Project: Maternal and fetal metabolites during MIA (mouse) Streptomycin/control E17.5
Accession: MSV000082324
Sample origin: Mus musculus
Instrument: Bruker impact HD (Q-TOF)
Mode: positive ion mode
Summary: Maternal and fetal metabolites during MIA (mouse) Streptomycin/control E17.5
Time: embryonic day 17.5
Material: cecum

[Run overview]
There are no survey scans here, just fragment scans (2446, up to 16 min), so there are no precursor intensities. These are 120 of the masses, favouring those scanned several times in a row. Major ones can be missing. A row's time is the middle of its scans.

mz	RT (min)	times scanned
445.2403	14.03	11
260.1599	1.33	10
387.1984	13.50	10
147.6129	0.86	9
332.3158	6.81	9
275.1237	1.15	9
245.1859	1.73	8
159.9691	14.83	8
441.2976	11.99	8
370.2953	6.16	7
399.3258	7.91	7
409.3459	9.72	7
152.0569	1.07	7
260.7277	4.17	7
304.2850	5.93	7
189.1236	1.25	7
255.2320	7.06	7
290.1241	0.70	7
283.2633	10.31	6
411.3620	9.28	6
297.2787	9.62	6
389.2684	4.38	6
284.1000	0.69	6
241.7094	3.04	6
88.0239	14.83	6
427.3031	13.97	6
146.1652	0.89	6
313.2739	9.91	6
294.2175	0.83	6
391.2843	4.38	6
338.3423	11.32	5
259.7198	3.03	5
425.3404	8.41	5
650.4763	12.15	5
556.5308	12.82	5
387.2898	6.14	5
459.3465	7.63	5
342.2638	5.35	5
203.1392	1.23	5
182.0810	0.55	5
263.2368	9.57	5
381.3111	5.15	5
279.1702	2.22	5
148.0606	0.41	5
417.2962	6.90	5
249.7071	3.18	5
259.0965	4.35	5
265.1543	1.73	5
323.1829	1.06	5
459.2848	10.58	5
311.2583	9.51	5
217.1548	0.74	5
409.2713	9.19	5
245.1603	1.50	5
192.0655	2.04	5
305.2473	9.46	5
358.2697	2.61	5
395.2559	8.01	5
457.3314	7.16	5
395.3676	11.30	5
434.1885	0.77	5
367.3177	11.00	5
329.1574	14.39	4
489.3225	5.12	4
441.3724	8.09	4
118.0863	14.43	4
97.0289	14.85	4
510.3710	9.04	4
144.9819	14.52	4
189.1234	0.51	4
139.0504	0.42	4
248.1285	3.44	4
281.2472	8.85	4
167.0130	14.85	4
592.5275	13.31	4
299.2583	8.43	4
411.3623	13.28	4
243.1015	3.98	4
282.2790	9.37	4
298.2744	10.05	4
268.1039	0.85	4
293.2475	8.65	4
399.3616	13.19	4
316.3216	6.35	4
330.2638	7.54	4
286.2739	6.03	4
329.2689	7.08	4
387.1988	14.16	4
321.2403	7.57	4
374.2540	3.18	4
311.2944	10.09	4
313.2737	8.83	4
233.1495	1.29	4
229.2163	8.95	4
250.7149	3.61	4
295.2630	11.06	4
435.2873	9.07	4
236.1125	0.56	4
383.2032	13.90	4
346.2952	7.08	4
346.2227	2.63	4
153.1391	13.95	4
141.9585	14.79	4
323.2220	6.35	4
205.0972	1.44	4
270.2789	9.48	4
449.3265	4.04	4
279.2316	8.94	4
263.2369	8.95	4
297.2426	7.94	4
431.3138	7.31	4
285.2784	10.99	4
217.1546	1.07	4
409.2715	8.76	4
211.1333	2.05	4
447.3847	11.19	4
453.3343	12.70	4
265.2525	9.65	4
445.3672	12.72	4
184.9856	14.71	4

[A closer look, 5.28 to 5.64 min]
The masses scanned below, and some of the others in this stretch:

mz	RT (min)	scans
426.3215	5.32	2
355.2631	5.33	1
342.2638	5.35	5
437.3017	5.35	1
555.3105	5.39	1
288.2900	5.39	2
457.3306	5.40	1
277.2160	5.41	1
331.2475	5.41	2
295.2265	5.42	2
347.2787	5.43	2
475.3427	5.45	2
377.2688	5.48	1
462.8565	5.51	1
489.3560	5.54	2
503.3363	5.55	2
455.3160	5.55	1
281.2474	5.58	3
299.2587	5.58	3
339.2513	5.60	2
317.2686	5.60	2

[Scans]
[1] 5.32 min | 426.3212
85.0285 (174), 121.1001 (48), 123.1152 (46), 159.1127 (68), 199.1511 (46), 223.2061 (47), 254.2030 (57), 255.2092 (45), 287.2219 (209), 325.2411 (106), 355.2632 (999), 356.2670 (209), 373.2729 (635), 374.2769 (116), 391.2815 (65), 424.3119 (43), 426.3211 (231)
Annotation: Likely cholic acid, CC(CCC(=O)O)C1CCC2C3C(O)CC4CC(O)CCC4(C)C3CC(O)C12C or a close isomer (C24H40O5, [M+NH4]+).
Structure candidates for C24H40O5 [M+NH4]+, most likely first:
cholic acid, CC(CCC(=O)O)C1CCC2C3C(O)CC4CC(O)CCC4(C)C3CC(O)C12C 0.29
avicholic acid, CC(CCC(=O)O)C1C(O)CC2C3C(O)CC4CC(O)CCC4(C)C3CCC21C 0.09
1,3,12-Trihydroxycholan-24-oic acid, CC(CCC(=O)O)C1CCC2C3CCC4CC(O)CC(O)C4(C)C3CC(O)C12C 0.08
Cygnocholic acid, CC(CCC(=O)O)C1CC(O)C2C3C(O)CC4CC(O)CCC4(C)C3CCC12C 0.06
1beta,3alpha,7alpha-Trihydroxy-5beta-cholan-24-oic Acid, CC(CCC(=O)O)C1CCC2C3C(O)CC4CC(O)CC(O)C4(C)C3CCC12C 0.06
none of these 0.42
Peaks:
85.0285 C4H5O2+
223.2061 C15H27O+
287.2219 C16H31O4+
325.2411 C22H31NO+•
355.2632 C24H35O2+
373.2729 C24H37O3+ loss of 2 H2O + NH3
426.3211 precursor

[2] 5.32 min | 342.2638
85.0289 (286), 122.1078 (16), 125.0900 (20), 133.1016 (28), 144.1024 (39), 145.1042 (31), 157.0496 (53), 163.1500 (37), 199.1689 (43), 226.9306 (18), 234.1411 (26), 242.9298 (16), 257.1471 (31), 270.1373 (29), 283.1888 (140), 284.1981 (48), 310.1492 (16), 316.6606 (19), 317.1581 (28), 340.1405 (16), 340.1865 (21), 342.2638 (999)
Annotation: Fragments are those of a acylcarnitine. Mass fits CAR 12:1, C19H35NO4, as [M+H]+.
Peaks:
85.0289 C4H5O2+
133.1016 C10H13+
144.1024 C7H14NO2+
157.0496 C7H9O4+
199.1689 C12H23O2+
342.2638 precursor

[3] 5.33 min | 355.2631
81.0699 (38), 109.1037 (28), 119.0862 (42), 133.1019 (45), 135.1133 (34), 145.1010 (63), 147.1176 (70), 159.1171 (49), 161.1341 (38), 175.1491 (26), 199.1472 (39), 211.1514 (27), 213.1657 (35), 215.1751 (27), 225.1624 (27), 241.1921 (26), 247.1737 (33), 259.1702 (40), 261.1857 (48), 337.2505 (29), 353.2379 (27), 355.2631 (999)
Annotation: Composition C24H35O2+; not identified further. Possibly formed in the source.
Peaks:
81.0699 C6H9+
119.0862 C9H11+
133.1019 C10H13+
145.1010 C11H13+
147.1176 C11H15+
159.1171 C12H15+
175.1491 C13H19+
199.1472 C15H19+
259.1702 C17H23O2+ loss of C7H12
261.1857 C17H25O2+ loss of C7H10
355.2631 precursor

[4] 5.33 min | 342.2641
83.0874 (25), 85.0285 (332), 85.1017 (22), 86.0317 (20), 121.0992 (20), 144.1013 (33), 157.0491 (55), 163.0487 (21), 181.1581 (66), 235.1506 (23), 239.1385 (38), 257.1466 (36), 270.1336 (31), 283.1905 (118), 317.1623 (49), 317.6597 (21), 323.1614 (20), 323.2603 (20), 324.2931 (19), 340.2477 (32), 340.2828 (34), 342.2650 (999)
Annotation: Lipid: CAR 12:1 (C19H35NO4, [M+H]+).
Peaks:
85.0285 C4H5O2+
85.1017 C6H13+
144.1013 C7H14NO2+
157.0491 C7H9O4+
181.1581 C12H21O+
283.1905 C16H27O4+ loss of C3H9N
342.2650 precursor

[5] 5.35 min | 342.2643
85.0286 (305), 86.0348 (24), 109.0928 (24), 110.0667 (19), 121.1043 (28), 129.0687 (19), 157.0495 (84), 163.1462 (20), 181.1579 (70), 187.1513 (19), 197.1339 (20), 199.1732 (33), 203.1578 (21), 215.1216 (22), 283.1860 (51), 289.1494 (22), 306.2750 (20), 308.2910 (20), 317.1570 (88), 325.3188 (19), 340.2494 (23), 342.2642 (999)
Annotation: Composition C19H36NO4+; not identified further.
Peaks:
85.0286 C4H5O2+
157.0495 C7H9O4+
181.1579 C12H21O+
342.2642 precursor

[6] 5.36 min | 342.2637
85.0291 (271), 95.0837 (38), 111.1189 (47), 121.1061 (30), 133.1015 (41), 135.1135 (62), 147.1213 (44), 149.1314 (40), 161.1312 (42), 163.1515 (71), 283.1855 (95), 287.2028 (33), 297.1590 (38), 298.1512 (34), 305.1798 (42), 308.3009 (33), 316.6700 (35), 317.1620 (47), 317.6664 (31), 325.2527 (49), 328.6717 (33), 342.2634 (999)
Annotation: Tentative composition C19H36NO4+.

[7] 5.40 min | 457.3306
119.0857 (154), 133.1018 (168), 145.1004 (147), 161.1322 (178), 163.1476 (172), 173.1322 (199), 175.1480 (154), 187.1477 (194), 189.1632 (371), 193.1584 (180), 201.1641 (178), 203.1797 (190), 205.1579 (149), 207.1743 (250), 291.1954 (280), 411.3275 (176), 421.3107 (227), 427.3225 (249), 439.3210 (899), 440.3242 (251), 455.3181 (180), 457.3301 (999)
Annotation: Composition C29H45O4+; not identified further.
Peaks:
119.0857 C9H11+
133.1018 C10H13+
145.1004 C11H13+
161.1322 C12H17+
163.1476 C12H19+
173.1322 C13H17+
175.1480 C13H19+
187.1477 C14H19+
189.1632 C14H21+
193.1584 C13H21O+
201.1641 C15H21+
203.1797 C15H23+
205.1579 C14H21O+
207.1743 C14H23O+
291.1954 C18H27O3+
411.3275 C28H43O2+ loss of CH2O2
421.3107 C29H41O2+ loss of 2 H2O
427.3225 C28H43O3+ loss of CH2O
439.3210 C29H43O3+ loss of H2O
457.3301 precursor

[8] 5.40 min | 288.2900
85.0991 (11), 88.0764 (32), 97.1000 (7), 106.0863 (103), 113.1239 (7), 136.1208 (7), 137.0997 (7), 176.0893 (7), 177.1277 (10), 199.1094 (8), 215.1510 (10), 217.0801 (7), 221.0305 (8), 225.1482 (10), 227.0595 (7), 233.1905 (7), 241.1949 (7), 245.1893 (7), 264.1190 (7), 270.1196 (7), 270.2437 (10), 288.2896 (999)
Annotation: Composition C17H38NO2+; not identified further.
Peaks:
88.0764 C4H10NO+
106.0863 C4H12NO2+
288.2896 precursor

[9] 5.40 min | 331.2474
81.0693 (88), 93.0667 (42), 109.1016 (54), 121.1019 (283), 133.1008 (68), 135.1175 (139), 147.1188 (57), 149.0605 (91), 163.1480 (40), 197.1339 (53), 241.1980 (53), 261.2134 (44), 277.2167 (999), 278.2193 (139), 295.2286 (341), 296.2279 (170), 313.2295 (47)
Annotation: Likely formula C18H34O5 ([M+H]+, ion C18H35O5+).
Peaks:
81.0693 C6H9+
109.1016 C8H13+
121.1019 C9H13+
133.1008 C10H13+
135.1175 C10H15+
149.0605 C9H9O2+
163.1480 C12H19+
277.2167 C18H29O2+ loss of 3 H2O

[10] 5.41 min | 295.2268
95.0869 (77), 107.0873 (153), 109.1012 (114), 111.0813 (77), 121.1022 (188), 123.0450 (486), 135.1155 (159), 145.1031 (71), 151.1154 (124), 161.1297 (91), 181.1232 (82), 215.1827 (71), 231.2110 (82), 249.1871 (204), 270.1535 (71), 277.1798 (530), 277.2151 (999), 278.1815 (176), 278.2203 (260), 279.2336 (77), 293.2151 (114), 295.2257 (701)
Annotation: Elutes with scan 9, and the two masses fit one molecule, C18H34O5, as [M+H]+ there and [M+H-2H2O]+ here. So this ion is probably C18H31O3+.

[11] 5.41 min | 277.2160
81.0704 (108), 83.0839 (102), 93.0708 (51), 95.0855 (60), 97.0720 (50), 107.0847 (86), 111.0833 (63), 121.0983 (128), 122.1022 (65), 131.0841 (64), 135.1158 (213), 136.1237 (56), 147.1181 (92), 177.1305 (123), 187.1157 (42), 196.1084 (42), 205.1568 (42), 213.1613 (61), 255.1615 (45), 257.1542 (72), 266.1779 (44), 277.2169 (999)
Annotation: Composition C18H29O2+; not identified further.

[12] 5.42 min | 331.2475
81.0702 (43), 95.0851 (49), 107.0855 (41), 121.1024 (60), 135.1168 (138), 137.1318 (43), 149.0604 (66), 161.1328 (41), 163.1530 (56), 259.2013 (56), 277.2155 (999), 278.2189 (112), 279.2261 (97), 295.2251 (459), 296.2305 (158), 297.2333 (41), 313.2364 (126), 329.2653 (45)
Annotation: Likely formula C18H34O5 ([M+H]+, ion C18H35O5+). Class: Fatty Acyls.
Peaks:
81.0702 C6H9+
95.0851 C7H11+
107.0855 C8H11+
135.1168 C10H15+
137.1318 C10H17+
149.0604 C9H9O2+
161.1328 C12H17+
277.2155 C18H29O2+ loss of 3 H2O
313.2364 C18H33O4+ loss of H2O

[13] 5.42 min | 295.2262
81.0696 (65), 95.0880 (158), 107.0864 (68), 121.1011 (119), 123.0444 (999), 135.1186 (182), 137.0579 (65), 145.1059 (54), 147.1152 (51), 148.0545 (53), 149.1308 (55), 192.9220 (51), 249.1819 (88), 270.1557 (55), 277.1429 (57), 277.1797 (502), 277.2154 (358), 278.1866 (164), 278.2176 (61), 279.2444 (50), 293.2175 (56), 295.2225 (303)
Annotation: Appears at about the same time as scan 9, and together they fit one molecule, C18H34O5, as [M+H]+ there and [M+H-2H2O]+ here. The ion is then C18H31O3+.
Peaks:
81.0696 C6H9+
107.0864 C8H11+
121.1011 C9H13+
123.0444 C7H7O2+
277.2154 C18H29O2+ loss of H2O

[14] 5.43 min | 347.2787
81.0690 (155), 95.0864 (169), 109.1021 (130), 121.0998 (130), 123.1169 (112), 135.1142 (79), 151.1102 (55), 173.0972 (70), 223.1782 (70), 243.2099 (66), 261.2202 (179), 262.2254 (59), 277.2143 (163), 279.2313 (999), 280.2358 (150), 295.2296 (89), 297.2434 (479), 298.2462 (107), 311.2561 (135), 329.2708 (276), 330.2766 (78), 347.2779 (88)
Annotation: Tentative composition C19H39O5+. A better scan would help confirm this.
Structure candidates for C19H38O5 [M+H]+, most likely first:
methyl 9,10,18-trihydroxyoctadecanoate, COC(=O)CCCCCCCC(O)C(O)CCCCCCCCO 0.14
methyl 9,10,12-trihydroxyoctadecanoate, CCCCCCC(O)CC(O)C(O)CCCCCCCC(=O)OC 0.08
methyl 11,12,13-trihydroxyoctadecanoate, CCCCCC(O)C(O)C(O)CCCCCCCCCC(=O)OC 0.04
methyl 9,10,13-trihydroxyoctadecanoate, CCCCCC(O)CCC(O)C(O)CCCCCCCC(=O)OC 0.03
methyl 9,10,11-trihydroxyoctadecanoate, CCCCCCCC(O)C(O)C(O)CCCCCCCC(=O)OC 0.03
none of these 0.68
Peaks:
81.0690 C6H9+
95.0864 C7H11+
109.1021 C8H13+
123.1169 C9H15+
243.2099 C18H27+
279.2313 C18H31O2+
297.2434 C18H33O3+
347.2779 precursor

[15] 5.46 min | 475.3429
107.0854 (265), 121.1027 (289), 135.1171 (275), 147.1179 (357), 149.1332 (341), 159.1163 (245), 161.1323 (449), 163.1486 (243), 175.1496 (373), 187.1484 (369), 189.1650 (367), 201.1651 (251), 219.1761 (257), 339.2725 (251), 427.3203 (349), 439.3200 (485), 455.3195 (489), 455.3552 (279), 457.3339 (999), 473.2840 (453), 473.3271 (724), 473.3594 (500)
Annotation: Tentative composition C29H47O5+. A better scan would help confirm this.

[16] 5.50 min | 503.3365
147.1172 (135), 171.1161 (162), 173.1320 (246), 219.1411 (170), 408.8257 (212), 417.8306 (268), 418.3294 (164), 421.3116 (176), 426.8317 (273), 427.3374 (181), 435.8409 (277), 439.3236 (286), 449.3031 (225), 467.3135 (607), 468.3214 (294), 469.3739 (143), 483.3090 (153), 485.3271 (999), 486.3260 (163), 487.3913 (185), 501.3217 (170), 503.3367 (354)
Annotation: Composition C30H47O6+; not identified further.

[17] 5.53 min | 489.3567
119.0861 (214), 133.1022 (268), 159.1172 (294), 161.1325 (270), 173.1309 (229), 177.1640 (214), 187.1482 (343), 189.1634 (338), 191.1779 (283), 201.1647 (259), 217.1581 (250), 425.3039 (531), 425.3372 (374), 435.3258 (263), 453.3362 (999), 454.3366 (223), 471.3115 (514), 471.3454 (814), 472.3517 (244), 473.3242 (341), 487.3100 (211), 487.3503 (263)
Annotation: Composition C30H49O5+; not identified further.
Peaks:
119.0861 C9H11+
133.1022 C10H13+
159.1172 C12H15+
161.1325 C12H17+
177.1640 C13H21+
187.1482 C14H19+
189.1634 C14H21+
201.1647 C15H21+
217.1581 C15H21O+
425.3039 C28H41O3+
435.3258 C30H43O2+ loss of 3 H2O
453.3362 C30H45O3+ loss of 2 H2O
471.3454 C30H47O4+ loss of H2O

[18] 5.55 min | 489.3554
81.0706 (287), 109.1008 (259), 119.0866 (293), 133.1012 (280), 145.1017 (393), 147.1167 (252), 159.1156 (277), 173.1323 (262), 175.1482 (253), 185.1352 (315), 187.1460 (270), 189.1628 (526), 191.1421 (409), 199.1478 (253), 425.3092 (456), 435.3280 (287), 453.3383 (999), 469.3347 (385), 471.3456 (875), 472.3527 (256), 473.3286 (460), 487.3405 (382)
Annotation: Mass differences fit H2O to 471.3456. Small ions: 173.1323 C13H17+, 147.1167 C11H15+, 145.1017 C11H13+, 133.1012 C10H13+, 109.1008 C8H13+. No formula scored well. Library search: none.

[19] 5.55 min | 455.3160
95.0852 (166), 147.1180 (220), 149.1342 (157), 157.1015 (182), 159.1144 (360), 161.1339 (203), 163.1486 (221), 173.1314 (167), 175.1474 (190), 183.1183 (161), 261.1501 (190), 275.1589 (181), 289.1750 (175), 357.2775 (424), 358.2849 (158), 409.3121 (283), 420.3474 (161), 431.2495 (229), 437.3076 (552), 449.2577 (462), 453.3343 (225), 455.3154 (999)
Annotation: Composition C29H43O4+; not identified further.

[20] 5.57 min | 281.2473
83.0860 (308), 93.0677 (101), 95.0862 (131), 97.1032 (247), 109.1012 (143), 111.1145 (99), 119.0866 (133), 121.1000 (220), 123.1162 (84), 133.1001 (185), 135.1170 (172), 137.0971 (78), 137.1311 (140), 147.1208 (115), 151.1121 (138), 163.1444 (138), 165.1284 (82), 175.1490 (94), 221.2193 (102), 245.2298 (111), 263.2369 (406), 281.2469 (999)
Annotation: Composition C18H33O2+; not identified further. A better scan would help confirm this.

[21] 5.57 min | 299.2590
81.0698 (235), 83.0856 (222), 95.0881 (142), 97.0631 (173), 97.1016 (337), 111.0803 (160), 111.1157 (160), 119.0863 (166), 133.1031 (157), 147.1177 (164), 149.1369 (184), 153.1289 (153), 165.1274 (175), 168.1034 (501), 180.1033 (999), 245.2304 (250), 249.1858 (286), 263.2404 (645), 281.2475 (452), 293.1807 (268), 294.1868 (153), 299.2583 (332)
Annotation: Tentative composition C18H35O3+. Some main peaks are unassigned, so the spectrum may be mixed.

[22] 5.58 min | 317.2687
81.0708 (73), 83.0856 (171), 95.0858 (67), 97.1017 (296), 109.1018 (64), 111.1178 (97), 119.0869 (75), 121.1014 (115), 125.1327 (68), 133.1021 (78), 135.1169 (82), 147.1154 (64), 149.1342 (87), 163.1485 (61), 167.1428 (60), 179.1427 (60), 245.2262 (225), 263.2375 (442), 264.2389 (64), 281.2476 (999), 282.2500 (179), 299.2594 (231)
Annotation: Likely formula C18H36O4 ([M+H]+, ion C18H37O4+).
Structure candidates for C18H36O4 [M+H]+, most likely first:
9,10-Dihydroxystearic acid, CCCCCCCCC(O)C(O)CCCCCCCC(=O)O 0.11
10,13-dihydroxyoctadecanoic acid, CCCCCC(O)CCC(O)CCCCCCCCC(=O)O 0.08
8,11-dihydroxyoctadecanoic acid, CCCCCCCC(O)CCC(O)CCCCCCC(=O)O 0.06
10,12-dihydroxyoctadecanoic acid, CCCCCCC(O)CC(O)CCCCCCCCC(=O)O 0.06
9,12-dihydroxy stearic acid, CCCCCCC(O)CCC(O)CCCCCCCC(=O)O 0.05
none of these 0.64
Peaks:
81.0708 C6H9+
83.0856 C6H11+
95.0858 C7H11+
97.1017 C7H13+
109.1018 C8H13+
111.1178 C8H15+
121.1014 C9H13+
125.1327 C9H17+
133.1021 C10H13+
135.1169 C10H15+
163.1485 C12H19+
167.1428 C11H19O+
245.2262 C18H29+
263.2375 C18H31O+ loss of 3 H2O
281.2476 C18H33O2+ loss of 2 H2O
299.2594 C18H35O3+ loss of H2O

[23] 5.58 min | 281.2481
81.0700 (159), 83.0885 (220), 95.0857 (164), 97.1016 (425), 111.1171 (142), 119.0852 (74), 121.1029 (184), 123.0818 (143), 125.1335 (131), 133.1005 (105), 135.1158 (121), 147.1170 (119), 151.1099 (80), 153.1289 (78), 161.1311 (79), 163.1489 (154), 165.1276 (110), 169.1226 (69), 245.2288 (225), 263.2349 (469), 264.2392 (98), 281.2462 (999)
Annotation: Elutes with scan 22, and together they fit one molecule, C18H36O4, as [M+H]+ there and [M+H-2H2O]+ here. That would make the ion C18H33O2+.

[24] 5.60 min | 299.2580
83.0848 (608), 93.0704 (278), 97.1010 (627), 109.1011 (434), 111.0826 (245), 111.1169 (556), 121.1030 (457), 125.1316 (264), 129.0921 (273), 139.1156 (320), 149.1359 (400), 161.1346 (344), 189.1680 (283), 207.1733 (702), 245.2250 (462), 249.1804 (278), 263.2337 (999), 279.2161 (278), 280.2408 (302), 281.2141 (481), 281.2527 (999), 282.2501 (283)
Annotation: Elutes with scan 22, and the two masses fit one molecule, C18H36O4, as [M+H]+ there and [M+H-H2O]+ here. So this ion is probably C18H35O3+.

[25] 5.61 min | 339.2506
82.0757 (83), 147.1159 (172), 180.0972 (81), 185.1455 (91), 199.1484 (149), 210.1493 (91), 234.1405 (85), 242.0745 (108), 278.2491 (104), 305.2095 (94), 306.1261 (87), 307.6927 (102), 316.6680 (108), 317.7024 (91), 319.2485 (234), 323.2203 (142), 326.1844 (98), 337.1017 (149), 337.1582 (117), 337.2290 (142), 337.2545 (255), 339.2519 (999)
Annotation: Appears at about the same time as scan 22, and the two masses fit one molecule, C18H36O4, as [M+H]+ there and [M+Na]+ here. That would make the ion C18H36NaO4+.

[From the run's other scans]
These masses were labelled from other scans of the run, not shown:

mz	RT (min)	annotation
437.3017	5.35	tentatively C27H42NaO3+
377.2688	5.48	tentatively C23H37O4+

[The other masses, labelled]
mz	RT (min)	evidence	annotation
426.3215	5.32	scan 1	likely cholic acid or an isomer, C24H40O5 [M+NH4]+
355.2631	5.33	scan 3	C24H35O2+
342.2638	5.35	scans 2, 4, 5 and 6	CAR 12:1, C19H35NO4 [M+H]+
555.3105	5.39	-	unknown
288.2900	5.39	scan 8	C17H38NO2+
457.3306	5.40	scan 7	C29H45O4+
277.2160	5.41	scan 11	probably C18H29O2+
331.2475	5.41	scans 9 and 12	probably C18H34O5 [M+H]+
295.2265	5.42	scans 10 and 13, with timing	probably [M+H-2H2O]+ of the molecule that gives 331.2475 (C18H34O5)
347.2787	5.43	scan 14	tentatively C19H39O5+
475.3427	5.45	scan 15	tentatively C29H47O5+
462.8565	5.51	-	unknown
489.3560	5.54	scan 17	C30H49O5+
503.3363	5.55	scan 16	probably C30H47O6+
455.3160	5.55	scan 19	probably C29H43O4+
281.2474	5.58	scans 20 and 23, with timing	probably [M+H-2H2O]+ of the molecule that gives 317.2686 (C18H36O4)
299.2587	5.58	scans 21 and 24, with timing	probably [M+H-H2O]+ of the molecule that gives 317.2686 (C18H36O4)
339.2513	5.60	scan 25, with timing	probably [M+Na]+ of the molecule that gives 317.2686 (C18H36O4)
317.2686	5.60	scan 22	probably C18H36O4 [M+H]+

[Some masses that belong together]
- At 5.41 min, 2 masses probably come from one molecule, C18H34O5: 331.2475 [M+H]+ and 295.2265 [M+H-2H2O]+.
- At 5.60 min, 4 masses probably come from one molecule, C18H36O4: 317.2686 [M+H]+, 339.2513 [M+Na]+, 299.2587 [M+H-H2O]+ and 281.2474 [M+H-2H2O]+.